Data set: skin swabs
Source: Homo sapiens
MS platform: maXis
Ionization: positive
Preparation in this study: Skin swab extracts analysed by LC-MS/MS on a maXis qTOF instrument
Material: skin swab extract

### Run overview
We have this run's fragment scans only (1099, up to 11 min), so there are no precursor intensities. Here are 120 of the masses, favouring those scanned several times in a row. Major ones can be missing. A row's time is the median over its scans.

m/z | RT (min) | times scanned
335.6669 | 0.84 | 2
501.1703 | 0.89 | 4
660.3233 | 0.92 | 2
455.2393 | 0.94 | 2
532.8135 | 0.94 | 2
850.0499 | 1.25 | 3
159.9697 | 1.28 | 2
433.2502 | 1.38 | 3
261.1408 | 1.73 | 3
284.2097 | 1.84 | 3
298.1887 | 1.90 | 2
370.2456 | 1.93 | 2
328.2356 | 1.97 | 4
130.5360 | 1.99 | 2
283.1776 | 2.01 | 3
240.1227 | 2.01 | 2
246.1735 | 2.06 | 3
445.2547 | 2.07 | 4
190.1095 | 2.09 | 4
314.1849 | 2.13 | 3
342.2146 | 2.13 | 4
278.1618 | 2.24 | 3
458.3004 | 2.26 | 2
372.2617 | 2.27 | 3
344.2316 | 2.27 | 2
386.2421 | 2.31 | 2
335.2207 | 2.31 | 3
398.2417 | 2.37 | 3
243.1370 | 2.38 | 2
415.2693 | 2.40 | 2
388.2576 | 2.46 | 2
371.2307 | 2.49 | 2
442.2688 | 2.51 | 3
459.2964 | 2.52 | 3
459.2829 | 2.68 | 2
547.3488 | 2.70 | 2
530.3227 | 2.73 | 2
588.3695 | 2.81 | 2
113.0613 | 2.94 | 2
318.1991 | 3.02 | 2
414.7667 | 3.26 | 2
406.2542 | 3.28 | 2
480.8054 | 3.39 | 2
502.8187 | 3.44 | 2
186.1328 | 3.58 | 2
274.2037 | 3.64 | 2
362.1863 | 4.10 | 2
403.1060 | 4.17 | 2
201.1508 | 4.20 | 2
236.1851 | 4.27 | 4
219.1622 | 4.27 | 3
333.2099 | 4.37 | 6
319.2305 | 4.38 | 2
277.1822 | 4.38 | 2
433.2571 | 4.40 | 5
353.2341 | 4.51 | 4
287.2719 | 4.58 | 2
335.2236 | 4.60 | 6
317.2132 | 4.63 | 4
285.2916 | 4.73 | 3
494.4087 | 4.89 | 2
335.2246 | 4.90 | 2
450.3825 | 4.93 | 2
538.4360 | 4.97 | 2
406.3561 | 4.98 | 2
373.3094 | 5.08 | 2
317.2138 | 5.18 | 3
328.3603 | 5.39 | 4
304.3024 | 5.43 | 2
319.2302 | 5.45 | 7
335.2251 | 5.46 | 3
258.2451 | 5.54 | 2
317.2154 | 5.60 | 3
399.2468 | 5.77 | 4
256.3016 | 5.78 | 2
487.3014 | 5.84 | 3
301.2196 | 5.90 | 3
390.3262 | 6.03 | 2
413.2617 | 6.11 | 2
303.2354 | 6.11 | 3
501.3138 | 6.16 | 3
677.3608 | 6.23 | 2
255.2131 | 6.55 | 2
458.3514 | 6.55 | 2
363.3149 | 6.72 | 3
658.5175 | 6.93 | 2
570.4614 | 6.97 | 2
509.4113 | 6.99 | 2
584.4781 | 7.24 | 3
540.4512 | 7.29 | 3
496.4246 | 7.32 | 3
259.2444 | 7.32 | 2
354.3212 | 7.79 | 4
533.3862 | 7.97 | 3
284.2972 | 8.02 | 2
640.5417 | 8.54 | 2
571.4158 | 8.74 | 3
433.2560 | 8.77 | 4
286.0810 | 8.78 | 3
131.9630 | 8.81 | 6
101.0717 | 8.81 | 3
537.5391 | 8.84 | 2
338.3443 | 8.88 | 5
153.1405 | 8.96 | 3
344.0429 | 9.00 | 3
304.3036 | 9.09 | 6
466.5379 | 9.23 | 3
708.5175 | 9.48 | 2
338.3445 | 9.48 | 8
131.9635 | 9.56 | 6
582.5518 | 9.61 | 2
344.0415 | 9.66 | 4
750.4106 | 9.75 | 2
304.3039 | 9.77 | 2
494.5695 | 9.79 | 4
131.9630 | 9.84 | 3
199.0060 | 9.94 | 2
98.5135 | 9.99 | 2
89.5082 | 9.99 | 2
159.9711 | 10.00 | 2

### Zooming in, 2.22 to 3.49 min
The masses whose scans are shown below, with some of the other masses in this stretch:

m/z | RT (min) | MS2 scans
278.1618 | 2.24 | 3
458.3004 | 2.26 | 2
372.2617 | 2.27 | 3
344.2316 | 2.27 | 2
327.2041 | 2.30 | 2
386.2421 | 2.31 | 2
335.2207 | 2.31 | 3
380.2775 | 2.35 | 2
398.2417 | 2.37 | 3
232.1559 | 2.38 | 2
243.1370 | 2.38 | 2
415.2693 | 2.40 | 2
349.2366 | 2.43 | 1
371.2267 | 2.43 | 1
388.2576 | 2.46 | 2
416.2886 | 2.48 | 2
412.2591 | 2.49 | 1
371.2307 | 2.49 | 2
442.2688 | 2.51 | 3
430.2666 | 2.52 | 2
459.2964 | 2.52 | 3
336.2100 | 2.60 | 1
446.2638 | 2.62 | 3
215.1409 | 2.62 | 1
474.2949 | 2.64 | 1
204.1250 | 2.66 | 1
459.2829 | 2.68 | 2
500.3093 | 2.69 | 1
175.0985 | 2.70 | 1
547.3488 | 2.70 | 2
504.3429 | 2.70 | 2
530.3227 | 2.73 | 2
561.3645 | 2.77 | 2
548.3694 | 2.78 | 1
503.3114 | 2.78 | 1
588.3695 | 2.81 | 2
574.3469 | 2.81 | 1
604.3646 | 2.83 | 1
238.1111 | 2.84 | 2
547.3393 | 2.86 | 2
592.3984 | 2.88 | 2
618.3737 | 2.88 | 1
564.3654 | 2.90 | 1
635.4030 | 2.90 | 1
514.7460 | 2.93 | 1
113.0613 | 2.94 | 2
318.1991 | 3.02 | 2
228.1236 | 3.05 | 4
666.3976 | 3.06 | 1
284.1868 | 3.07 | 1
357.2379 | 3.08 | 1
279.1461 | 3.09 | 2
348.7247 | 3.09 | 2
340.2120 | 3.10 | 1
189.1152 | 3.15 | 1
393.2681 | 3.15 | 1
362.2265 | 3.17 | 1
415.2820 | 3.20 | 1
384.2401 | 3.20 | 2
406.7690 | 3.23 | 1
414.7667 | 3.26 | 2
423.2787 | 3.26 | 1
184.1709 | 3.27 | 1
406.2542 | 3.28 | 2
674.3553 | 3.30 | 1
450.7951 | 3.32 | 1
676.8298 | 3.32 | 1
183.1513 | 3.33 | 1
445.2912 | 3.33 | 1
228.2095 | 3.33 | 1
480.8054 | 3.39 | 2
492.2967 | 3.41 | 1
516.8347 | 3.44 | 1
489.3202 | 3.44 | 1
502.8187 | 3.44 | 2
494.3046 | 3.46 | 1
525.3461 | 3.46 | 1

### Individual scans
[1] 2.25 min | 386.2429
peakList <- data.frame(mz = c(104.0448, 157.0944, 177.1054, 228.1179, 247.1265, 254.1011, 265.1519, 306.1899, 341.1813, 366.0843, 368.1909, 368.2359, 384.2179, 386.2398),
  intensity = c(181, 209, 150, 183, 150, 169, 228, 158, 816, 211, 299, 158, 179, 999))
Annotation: Best ion formula, uncertain: C20H33N3NaO3+. This scan alone may not settle the call.
Peaks: 157.0944: C5H14N2NaO2+; 341.1813: C18H26N2NaO3+; 386.2398: C20H33N3NaO3+ (precursor)

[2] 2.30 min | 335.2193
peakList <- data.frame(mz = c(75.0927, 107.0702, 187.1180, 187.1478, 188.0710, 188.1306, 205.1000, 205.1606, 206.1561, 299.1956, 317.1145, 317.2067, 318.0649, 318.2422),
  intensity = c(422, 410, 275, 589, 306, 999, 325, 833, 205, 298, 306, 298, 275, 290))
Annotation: [M+H]+ of C15H30N2O6; best candidate, uncertain: CC(C)(CO)C(O)C(=O)NCCCNC(=O)C(O)C(C)(C)CO. This scan alone may not settle the call.
Peaks: 75.0927: C3H11N2+; 107.0702: C4H11O3+; 187.1478: C14H19+; 205.1606: C14H21O+; 206.1561: C13H20NO+; 299.1956: C15H27N2O4+; 317.2067: C15H29N2O5+
Candidates for C15H30N2O6 [M+H]+, with the chance of each: CC(C)(CO)C(O)C(=O)NCCCNC(=O)C(O)C(C)(C)CO 62%; CC(C)(CO)CC(=O)NCC(O)CNC(=O)C(O)C(C)(C)CO 6%; not listed 32%

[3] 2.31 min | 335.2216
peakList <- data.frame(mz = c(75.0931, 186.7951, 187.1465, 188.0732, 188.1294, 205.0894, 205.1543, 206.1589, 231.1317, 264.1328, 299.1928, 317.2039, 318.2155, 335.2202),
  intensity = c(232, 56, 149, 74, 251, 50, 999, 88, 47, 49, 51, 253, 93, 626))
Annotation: [M+H]+ of C15H30N2O6; best candidate, uncertain: CC(C)(CO)C(O)C(=O)NCCCNC(=O)C(O)C(C)(C)CO.
Peaks: 75.0931: C3H11N2+; 187.1465: C14H19+; 188.1294: C9H18NO3+; 205.1543: C9H21N2O3+; 231.1317: C10H19N2O4+; 299.1928: C15H27N2O4+; 317.2039: C15H29N2O5+; 335.2202: C15H31N2O6+ (precursor)
Candidates for C15H30N2O6 [M+H]+, with the chance of each: CC(C)(CO)C(O)C(=O)NCCCNC(=O)C(O)C(C)(C)CO 67%; CC(C)(CO)CC(=O)NCC(O)CNC(=O)C(O)C(C)(C)CO 6%; not listed 27%

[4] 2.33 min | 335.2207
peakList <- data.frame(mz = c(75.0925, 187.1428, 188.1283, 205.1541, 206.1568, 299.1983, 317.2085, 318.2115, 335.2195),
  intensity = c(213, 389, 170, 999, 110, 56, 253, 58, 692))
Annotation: [M+H]+ of C15H30N2O6; best candidate, uncertain: CC(C)(CO)C(O)C(=O)NCCCNC(=O)C(O)C(C)(C)CO.
Peaks: 75.0925: C3H11N2+; 187.1428: C9H19N2O2+; 188.1283: C9H18NO3+; 205.1541: C9H21N2O3+; 299.1983: C15H27N2O4+; 317.2085: C15H29N2O5+; 335.2195: C15H31N2O6+ (precursor)
Candidates for C15H30N2O6 [M+H]+, with the chance of each: CC(C)(CO)C(O)C(=O)NCCCNC(=O)C(O)C(C)(C)CO 68%; CC(C)(CO)CC(=O)NCC(O)CNC(=O)C(O)C(C)(C)CO 6%; not listed 26%

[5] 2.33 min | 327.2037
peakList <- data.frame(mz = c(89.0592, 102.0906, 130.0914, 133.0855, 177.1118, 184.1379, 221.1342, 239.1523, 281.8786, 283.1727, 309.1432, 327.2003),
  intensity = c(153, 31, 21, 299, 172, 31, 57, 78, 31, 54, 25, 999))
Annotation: Likely heptaethylene glycol, OCCOCCOCCOCCOCCOCCOCCO (C14H30O8, [M+H]+). Likely class: Organooxygen compounds. This scan alone may not settle the call.
Peaks: 89.0592: C4H9O2+ (piece *CCOCCO); 133.0855: C6H13O3+ (piece *CCOCCOCCO); 177.1118: C8H17O4+ (piece *CCOCCOCCOCCO); 283.1727: C12H27O7+; 327.2003: C14H31O8+ (precursor)
Candidates for C14H30O8 [M+H]+, with the chance of each: heptaethylene glycol, OCCOCCOCCOCCOCCOCCOCCO 79%; not listed 21%

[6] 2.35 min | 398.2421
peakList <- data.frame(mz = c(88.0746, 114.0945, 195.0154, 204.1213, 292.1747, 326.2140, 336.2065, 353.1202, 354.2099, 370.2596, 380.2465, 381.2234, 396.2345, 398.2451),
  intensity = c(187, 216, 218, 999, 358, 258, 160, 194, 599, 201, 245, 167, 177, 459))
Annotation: Best ion formula, uncertain: C17H36NO9+. This scan alone may not settle the call.
Peaks: 88.0746: C4H10NO+; 204.1213: C9H18NO4+; 292.1747: C13H26NO6+; 326.2140: C14H32NO7+; 354.2099: C15H32NO8+

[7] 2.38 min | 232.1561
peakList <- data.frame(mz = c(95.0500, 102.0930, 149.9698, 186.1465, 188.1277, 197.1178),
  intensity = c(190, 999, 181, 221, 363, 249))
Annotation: Precursor loses H2O + NH3 to 197.1178. Low-mass fragments fit 102.0930 C5H12NO+. Candidate ion formulas, none certain: C11H22NO4+, score 0.36. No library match.

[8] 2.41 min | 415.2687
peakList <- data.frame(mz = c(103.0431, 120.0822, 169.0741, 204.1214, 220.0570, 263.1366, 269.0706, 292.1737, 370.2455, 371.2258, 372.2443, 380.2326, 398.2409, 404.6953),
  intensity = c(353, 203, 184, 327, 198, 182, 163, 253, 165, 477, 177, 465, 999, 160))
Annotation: Precursor loses NH3 to 398.2409, H2O + NH3 to 380.2326, CH3NO to 370.2455. No formula scored well. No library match.

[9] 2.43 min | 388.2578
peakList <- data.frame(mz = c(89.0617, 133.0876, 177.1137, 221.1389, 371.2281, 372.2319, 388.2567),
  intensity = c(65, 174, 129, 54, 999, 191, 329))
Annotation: Likely Octaethylene glycol, OCCOCCOCCOCCOCCOCCOCCOCCO (C16H34O9, [M+NH4]+). Likely class: Organooxygen compounds.
Peaks: 177.1137: C8H17O4+ (piece *CCOCCOCCOCCO); 371.2281: C16H35O9+; 388.2567: C16H38NO9+ (precursor)
Candidates for C16H34O9 [M+NH4]+, with the chance of each: Octaethylene glycol, OCCOCCOCCOCCOCCOCCOCCOCCO 88%; not listed 12%

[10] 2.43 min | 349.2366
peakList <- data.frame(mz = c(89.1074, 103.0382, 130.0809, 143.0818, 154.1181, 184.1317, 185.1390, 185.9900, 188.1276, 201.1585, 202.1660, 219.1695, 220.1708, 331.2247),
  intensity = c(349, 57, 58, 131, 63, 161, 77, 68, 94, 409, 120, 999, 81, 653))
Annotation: Precursor loses H2O to 331.2247. Low-mass fragments fit 103.0382 C4H7O3+, 89.1074 C4H13N2+. Candidate ion formulas, none certain: C16H33N2O6+, score 0.47. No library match.

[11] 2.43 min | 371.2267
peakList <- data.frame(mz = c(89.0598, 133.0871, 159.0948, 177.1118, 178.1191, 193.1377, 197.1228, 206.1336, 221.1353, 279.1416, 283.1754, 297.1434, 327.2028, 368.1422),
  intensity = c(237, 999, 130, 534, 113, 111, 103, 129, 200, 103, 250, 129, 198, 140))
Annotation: Composition C16H35O9+; not identified further.
Peaks: 89.0598: C4H9O2+; 133.0871: C6H13O3+; 177.1118: C8H17O4+; 283.1754: C12H27O7+; 327.2028: C14H31O8+

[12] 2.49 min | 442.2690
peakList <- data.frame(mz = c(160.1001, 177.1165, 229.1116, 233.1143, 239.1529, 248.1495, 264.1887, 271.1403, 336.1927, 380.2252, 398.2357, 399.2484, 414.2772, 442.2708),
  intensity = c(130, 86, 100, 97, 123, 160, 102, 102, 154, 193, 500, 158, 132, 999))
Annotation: Precursor loses CO to 414.2772. Candidate ion formulas, none certain: C25H36N3O4+, score 0.13. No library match.

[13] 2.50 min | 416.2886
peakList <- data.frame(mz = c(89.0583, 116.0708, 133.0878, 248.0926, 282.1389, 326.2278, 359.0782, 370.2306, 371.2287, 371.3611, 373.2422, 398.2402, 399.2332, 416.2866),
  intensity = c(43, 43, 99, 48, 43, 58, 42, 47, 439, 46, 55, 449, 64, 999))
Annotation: Precursor loses C2H7N to 371.2287. Low-mass fragments fit 116.0708 C5H10NO2+, 89.0583 C4H9O2+. No formula scored well. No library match.

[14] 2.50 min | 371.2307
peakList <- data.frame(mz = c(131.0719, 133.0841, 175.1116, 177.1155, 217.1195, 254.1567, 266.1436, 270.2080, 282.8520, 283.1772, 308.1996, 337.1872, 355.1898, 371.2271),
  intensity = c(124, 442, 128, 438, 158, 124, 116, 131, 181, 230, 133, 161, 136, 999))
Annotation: Elutes with scan 9, and together they fit one molecule, C16H34O9, as [M+NH4]+ there and [M+H]+ here. The ion is then C16H35O9+.

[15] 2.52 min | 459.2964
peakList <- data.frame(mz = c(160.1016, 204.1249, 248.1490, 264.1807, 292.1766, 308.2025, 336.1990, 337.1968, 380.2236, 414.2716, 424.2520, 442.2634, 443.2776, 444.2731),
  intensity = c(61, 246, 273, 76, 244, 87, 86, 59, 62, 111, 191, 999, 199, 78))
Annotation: Precursor loses CH3NO to 414.2716. Candidate ion formulas, none certain: C23H44N2O5P+, score 0.08. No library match.

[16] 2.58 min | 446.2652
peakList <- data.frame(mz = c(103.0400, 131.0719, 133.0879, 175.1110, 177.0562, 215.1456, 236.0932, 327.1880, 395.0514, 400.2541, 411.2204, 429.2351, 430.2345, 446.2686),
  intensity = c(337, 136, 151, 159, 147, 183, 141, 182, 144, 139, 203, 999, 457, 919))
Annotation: Precursor loses NH3 to 429.2351. No formula scored well. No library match.

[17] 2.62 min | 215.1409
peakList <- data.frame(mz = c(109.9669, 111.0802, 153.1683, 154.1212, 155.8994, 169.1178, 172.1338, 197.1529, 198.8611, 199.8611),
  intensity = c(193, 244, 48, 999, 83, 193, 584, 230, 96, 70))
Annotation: Ion C10H19N2O3+, likely [M+H]+ of C10H18N2O3; structure open. This scan alone may not settle the call.
Peaks: 111.0802: C7H11O+; 154.1212: C9H16NO+; 172.1338: C9H18NO2+
Candidates for C10H18N2O3 [M+H]+, with the chance of each: Dethiobiotin, CC1NC(=O)NC1CCCCCC(=O)O 35%; 2-[1-[(carbamoylamino)methyl]cyclohexyl]acetic acid, NC(=O)NCC1(CC(=O)O)CCCCC1 14%; not listed 51%

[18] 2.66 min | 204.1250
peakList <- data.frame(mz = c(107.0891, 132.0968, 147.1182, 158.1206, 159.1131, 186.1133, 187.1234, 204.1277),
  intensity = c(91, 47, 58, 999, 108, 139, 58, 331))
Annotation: Composition C9H18NO4+; not identified further. This scan alone may not settle the call.

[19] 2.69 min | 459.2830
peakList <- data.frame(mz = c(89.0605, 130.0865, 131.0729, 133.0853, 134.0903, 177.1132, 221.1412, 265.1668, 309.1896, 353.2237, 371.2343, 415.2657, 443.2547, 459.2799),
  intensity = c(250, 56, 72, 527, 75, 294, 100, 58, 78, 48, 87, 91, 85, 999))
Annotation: Likely decaethylene glycol, OCCOCCOCCOCCOCCOCCOCCOCCOCCOCCO (C20H42O11, [M+H]+). This scan alone may not settle the call.
Peaks: 89.0605: C4H9O2+ (piece *CCOCCO); 133.0853: C6H13O3+ (piece *CCOCCOCCO); 177.1132: C8H17O4+ (piece *CCOCCOCCOCCO); 265.1668: C12H25O6+ (piece *CCOCCOCCOCCOCCOCCO); 309.1896: C14H29O7+ (piece *CCOCCOCCOCCOCCOCCOCCO); 459.2799: C20H43O11+ (precursor)
Candidates for C20H42O11 [M+H]+, with the chance of each: decaethylene glycol, OCCOCCOCCOCCOCCOCCOCCOCCOCCOCCO 77%; not listed 23%

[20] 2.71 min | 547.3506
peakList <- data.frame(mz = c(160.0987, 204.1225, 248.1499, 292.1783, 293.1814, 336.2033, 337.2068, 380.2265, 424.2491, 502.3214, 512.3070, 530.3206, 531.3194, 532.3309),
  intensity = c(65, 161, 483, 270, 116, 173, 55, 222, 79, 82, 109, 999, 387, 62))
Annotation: Precursor loses NH3 to 530.3206. Candidate ion formulas, none certain: C29H47N4O6+, score 0.20. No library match.

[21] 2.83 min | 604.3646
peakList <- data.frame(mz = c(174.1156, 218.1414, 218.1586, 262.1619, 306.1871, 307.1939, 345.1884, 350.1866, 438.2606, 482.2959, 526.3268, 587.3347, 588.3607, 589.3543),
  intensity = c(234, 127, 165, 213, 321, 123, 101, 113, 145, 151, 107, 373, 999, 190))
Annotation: Precursor loses NH3 to 587.3347. No formula scored well. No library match.

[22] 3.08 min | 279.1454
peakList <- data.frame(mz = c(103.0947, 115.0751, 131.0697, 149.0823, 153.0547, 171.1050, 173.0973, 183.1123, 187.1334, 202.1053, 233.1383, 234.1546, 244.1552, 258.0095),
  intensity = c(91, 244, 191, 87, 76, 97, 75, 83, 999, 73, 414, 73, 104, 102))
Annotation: Precursor loses CH2O2 to 233.1383. Candidate ion formulas, none certain: C13H19N4O3+, score 0.64; C12H23O7+, score 0.35. Top candidate: [M+H]+ of C13H18N4O3. Assuming C13H19N4O3+: assigned ions: 233.1383 C12H17N4O+, 183.1123 C9H15N2O2+, 153.0547 C8H9O3+, 149.0823 C7H9N4+, 131.0697 C6H11O3+, 115.0751 C6H11O2+. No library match.

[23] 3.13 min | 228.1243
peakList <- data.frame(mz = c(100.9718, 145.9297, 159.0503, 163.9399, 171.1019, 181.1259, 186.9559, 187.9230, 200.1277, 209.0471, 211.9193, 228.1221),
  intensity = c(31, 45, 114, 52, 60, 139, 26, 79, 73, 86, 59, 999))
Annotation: Best ion formula, uncertain: C11H18NO4+. This scan alone may not settle the call.

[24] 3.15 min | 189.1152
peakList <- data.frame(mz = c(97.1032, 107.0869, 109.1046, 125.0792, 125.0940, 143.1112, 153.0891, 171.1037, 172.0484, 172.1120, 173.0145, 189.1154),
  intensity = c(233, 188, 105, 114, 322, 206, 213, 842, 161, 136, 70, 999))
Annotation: Precursor loses H2O to 171.1037, CH2O2 to 143.1112. No formula scored well. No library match.

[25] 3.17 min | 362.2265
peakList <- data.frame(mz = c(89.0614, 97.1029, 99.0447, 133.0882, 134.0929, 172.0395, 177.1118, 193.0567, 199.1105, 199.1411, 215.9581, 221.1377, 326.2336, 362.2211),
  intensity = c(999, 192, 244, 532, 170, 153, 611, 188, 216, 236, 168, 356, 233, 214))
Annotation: Low-mass fragments fit 97.1029 C7H13+, 89.0614 C4H9O2+. Often a marker: 89.0614 (polyethylene glycol unit); isomers are possible. No formula scored well. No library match.

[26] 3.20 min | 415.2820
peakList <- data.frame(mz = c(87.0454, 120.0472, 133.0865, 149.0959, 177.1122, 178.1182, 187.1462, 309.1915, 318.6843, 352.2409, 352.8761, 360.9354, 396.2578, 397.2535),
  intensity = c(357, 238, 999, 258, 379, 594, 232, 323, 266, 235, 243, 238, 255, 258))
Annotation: Low-mass fragments fit 87.0454 C4H7O2+. No formula scored well. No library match.

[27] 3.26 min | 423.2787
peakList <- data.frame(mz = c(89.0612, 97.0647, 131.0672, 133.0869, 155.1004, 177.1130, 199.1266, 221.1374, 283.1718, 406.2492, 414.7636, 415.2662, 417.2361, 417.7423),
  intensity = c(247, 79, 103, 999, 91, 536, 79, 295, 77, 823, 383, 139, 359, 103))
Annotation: Precursor loses NH3 to 406.2492. Low-mass fragments fit 89.0612 C4H9O2+. Often a marker: 89.0612 (polyethylene glycol unit); isomers are possible. No formula scored well. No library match.

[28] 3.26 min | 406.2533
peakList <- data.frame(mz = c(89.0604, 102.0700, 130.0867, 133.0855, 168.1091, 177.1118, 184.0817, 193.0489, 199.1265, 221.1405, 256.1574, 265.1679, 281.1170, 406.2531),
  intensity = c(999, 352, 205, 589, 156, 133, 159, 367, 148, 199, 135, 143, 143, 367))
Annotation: Low-mass fragments fit 89.0604 C4H9O2+. Often a marker: 89.0604 (polyethylene glycol unit); isomers are possible. No formula scored well. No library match.

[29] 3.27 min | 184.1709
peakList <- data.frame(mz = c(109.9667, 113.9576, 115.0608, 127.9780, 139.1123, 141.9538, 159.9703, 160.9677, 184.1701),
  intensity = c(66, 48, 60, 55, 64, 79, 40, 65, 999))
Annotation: Best ion formula, uncertain: C11H22NO+. May be an in-source fragment.

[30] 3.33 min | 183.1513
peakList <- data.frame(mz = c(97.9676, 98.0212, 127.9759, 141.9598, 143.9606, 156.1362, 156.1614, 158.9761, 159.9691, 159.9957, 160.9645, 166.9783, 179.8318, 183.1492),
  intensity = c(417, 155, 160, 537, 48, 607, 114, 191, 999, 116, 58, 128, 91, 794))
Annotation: Best ion formula, uncertain: C10H19N2O+. This scan alone may not settle the call. Some main peaks are unassigned, so the spectrum may be mixed.

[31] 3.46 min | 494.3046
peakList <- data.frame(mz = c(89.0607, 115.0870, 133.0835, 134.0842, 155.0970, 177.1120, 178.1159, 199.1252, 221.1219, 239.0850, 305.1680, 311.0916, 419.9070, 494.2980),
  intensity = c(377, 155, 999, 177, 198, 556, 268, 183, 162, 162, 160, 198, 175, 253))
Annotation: Low-mass fragments fit 115.0870 C5H11N2O+, 89.0607 C4H9O2+. Often a marker: 89.0607 (polyethylene glycol unit); isomers are possible. No formula scored well. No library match.

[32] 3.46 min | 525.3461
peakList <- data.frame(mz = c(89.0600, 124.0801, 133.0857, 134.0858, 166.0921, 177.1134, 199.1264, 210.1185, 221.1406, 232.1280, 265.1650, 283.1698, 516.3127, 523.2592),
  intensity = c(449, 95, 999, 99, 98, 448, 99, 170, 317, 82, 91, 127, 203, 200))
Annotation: Low-mass fragments fit 89.0600 C4H9O2+. Often a marker: 89.0600 (polyethylene glycol unit); isomers are possible. No formula scored well. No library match.

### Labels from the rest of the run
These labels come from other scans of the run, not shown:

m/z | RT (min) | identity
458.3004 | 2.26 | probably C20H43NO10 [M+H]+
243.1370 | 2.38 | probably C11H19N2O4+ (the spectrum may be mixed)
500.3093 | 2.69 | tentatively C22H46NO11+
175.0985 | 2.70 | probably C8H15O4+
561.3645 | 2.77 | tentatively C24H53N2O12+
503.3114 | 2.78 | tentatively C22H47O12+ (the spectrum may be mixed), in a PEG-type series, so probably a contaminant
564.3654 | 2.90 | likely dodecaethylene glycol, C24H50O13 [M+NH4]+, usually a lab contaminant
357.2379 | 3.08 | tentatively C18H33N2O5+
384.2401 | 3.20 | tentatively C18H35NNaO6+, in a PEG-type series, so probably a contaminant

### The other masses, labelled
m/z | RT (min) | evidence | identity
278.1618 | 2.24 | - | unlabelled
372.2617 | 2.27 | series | likely an ethoxylated polymer, in a series with steps of C2H4O
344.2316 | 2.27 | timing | probably [M+NH4]+ of the molecule that gives 327.2041 (likely heptaethylene glycol), usually a lab contaminant
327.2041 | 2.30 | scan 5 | likely heptaethylene glycol, C14H30O8 [M+H]+, usually a lab contaminant
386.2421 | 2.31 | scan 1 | tentatively C20H33N3NaO3+
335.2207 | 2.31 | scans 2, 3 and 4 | tentatively CC(C)(CO)C(O)C(=O)NCCCNC(=O)C(O)C(C)(C)CO, C15H30N2O6 [M+H]+
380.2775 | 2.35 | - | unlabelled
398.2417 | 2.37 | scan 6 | tentatively C17H36NO9+, in a PEG-type series, so probably a contaminant
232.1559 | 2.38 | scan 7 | unlabelled
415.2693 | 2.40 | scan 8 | unlabelled
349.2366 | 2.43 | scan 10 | unlabelled
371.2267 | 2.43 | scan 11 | C16H35O9+
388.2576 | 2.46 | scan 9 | likely Octaethylene glycol, C16H34O9 [M+NH4]+, usually a lab contaminant
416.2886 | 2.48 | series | likely an ethoxylated polymer, in a series with steps of C2H4O
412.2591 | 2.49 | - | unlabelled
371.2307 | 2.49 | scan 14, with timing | probably [M+H]+ of the molecule that gives 388.2576 (likely Octaethylene glycol), usually a lab contaminant
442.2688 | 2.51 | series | likely an ethoxylated polymer, in a series with steps of C2H4O
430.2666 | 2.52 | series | likely an ethoxylated polymer, in a series with steps of C2H4O
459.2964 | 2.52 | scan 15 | unlabelled
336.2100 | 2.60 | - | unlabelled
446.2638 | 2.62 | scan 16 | unlabelled
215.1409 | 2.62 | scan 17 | probably C10H18N2O3 [M+H]+
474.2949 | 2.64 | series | likely an ethoxylated polymer, in a series with steps of C2H4O
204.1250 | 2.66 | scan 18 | probably C9H18NO4+
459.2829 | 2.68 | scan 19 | likely decaethylene glycol, C20H42O11 [M+H]+, usually a lab contaminant
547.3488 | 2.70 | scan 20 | unlabelled
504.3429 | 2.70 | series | likely an ethoxylated polymer, in a series with steps of C2H4O
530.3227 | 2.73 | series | likely an ethoxylated polymer, in a series with steps of C2H4O
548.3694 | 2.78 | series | likely an ethoxylated polymer, in a series with steps of C2H4O
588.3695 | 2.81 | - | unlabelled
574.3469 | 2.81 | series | likely an ethoxylated polymer, in a series with steps of C2H4O
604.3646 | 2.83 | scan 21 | unlabelled
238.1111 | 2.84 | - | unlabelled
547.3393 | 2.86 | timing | probably [M+H]+ of the molecule that gives 564.3654 (likely dodecaethylene glycol), usually a lab contaminant
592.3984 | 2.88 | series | likely an ethoxylated polymer, in a series with steps of C2H4O
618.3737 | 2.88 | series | likely an ethoxylated polymer, in a series with steps of C2H4O
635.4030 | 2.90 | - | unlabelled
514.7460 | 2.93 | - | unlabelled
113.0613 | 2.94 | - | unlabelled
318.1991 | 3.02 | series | likely an ethoxylated polymer, in a series with steps of C2H4O
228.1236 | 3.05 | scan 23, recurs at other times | tentatively C11H18NO4+ (perhaps background, or a peak's tail)
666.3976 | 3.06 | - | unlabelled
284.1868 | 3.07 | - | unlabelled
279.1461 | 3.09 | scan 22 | unlabelled
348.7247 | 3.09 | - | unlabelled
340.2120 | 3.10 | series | likely an ethoxylated polymer, in a series with steps of C2H4O
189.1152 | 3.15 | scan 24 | unlabelled
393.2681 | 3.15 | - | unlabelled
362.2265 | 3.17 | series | likely an ethoxylated polymer, in a series with steps of C2H4O
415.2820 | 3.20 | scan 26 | unlabelled
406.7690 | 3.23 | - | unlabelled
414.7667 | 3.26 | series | likely an ethoxylated polymer, in a series with steps of C2H4O
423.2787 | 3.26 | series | likely an ethoxylated polymer, in a series with steps of C2H4O
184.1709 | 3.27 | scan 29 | tentatively C11H22NO+
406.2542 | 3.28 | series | likely an ethoxylated polymer, in a series with steps of C2H4O
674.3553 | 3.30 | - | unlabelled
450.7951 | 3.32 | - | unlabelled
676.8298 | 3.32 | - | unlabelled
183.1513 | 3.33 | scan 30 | tentatively C10H19N2O+ (the spectrum may be mixed)
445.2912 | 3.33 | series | likely an ethoxylated polymer, in a series with steps of C2H4O
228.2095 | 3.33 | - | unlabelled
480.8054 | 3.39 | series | likely an ethoxylated polymer, in a series with steps of C2H4O
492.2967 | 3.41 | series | likely an ethoxylated polymer, in a series with steps of C2H4O
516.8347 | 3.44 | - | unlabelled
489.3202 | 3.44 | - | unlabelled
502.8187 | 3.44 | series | likely an ethoxylated polymer, in a series with steps of C2H4O
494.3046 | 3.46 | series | likely an ethoxylated polymer, in a series with steps of C2H4O
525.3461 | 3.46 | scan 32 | unlabelled

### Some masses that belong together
- At 2.30 min, 2 masses probably come from one molecule, likely heptaethylene glycol (C14H30O8), usually a lab contaminant: 327.2041 [M+H]+ and 344.2316 [M+NH4]+.
- At 2.46 min, 2 masses probably come from one molecule, likely Octaethylene glycol (C16H34O9), usually a lab contaminant: 388.2576 [M+NH4]+ and 371.2307 [M+H]+.
- At 2.90 min, 2 masses probably come from one molecule, likely dodecaethylene glycol (C24H50O13), usually a lab contaminant: 564.3654 [M+NH4]+ and 547.3393 [M+H]+.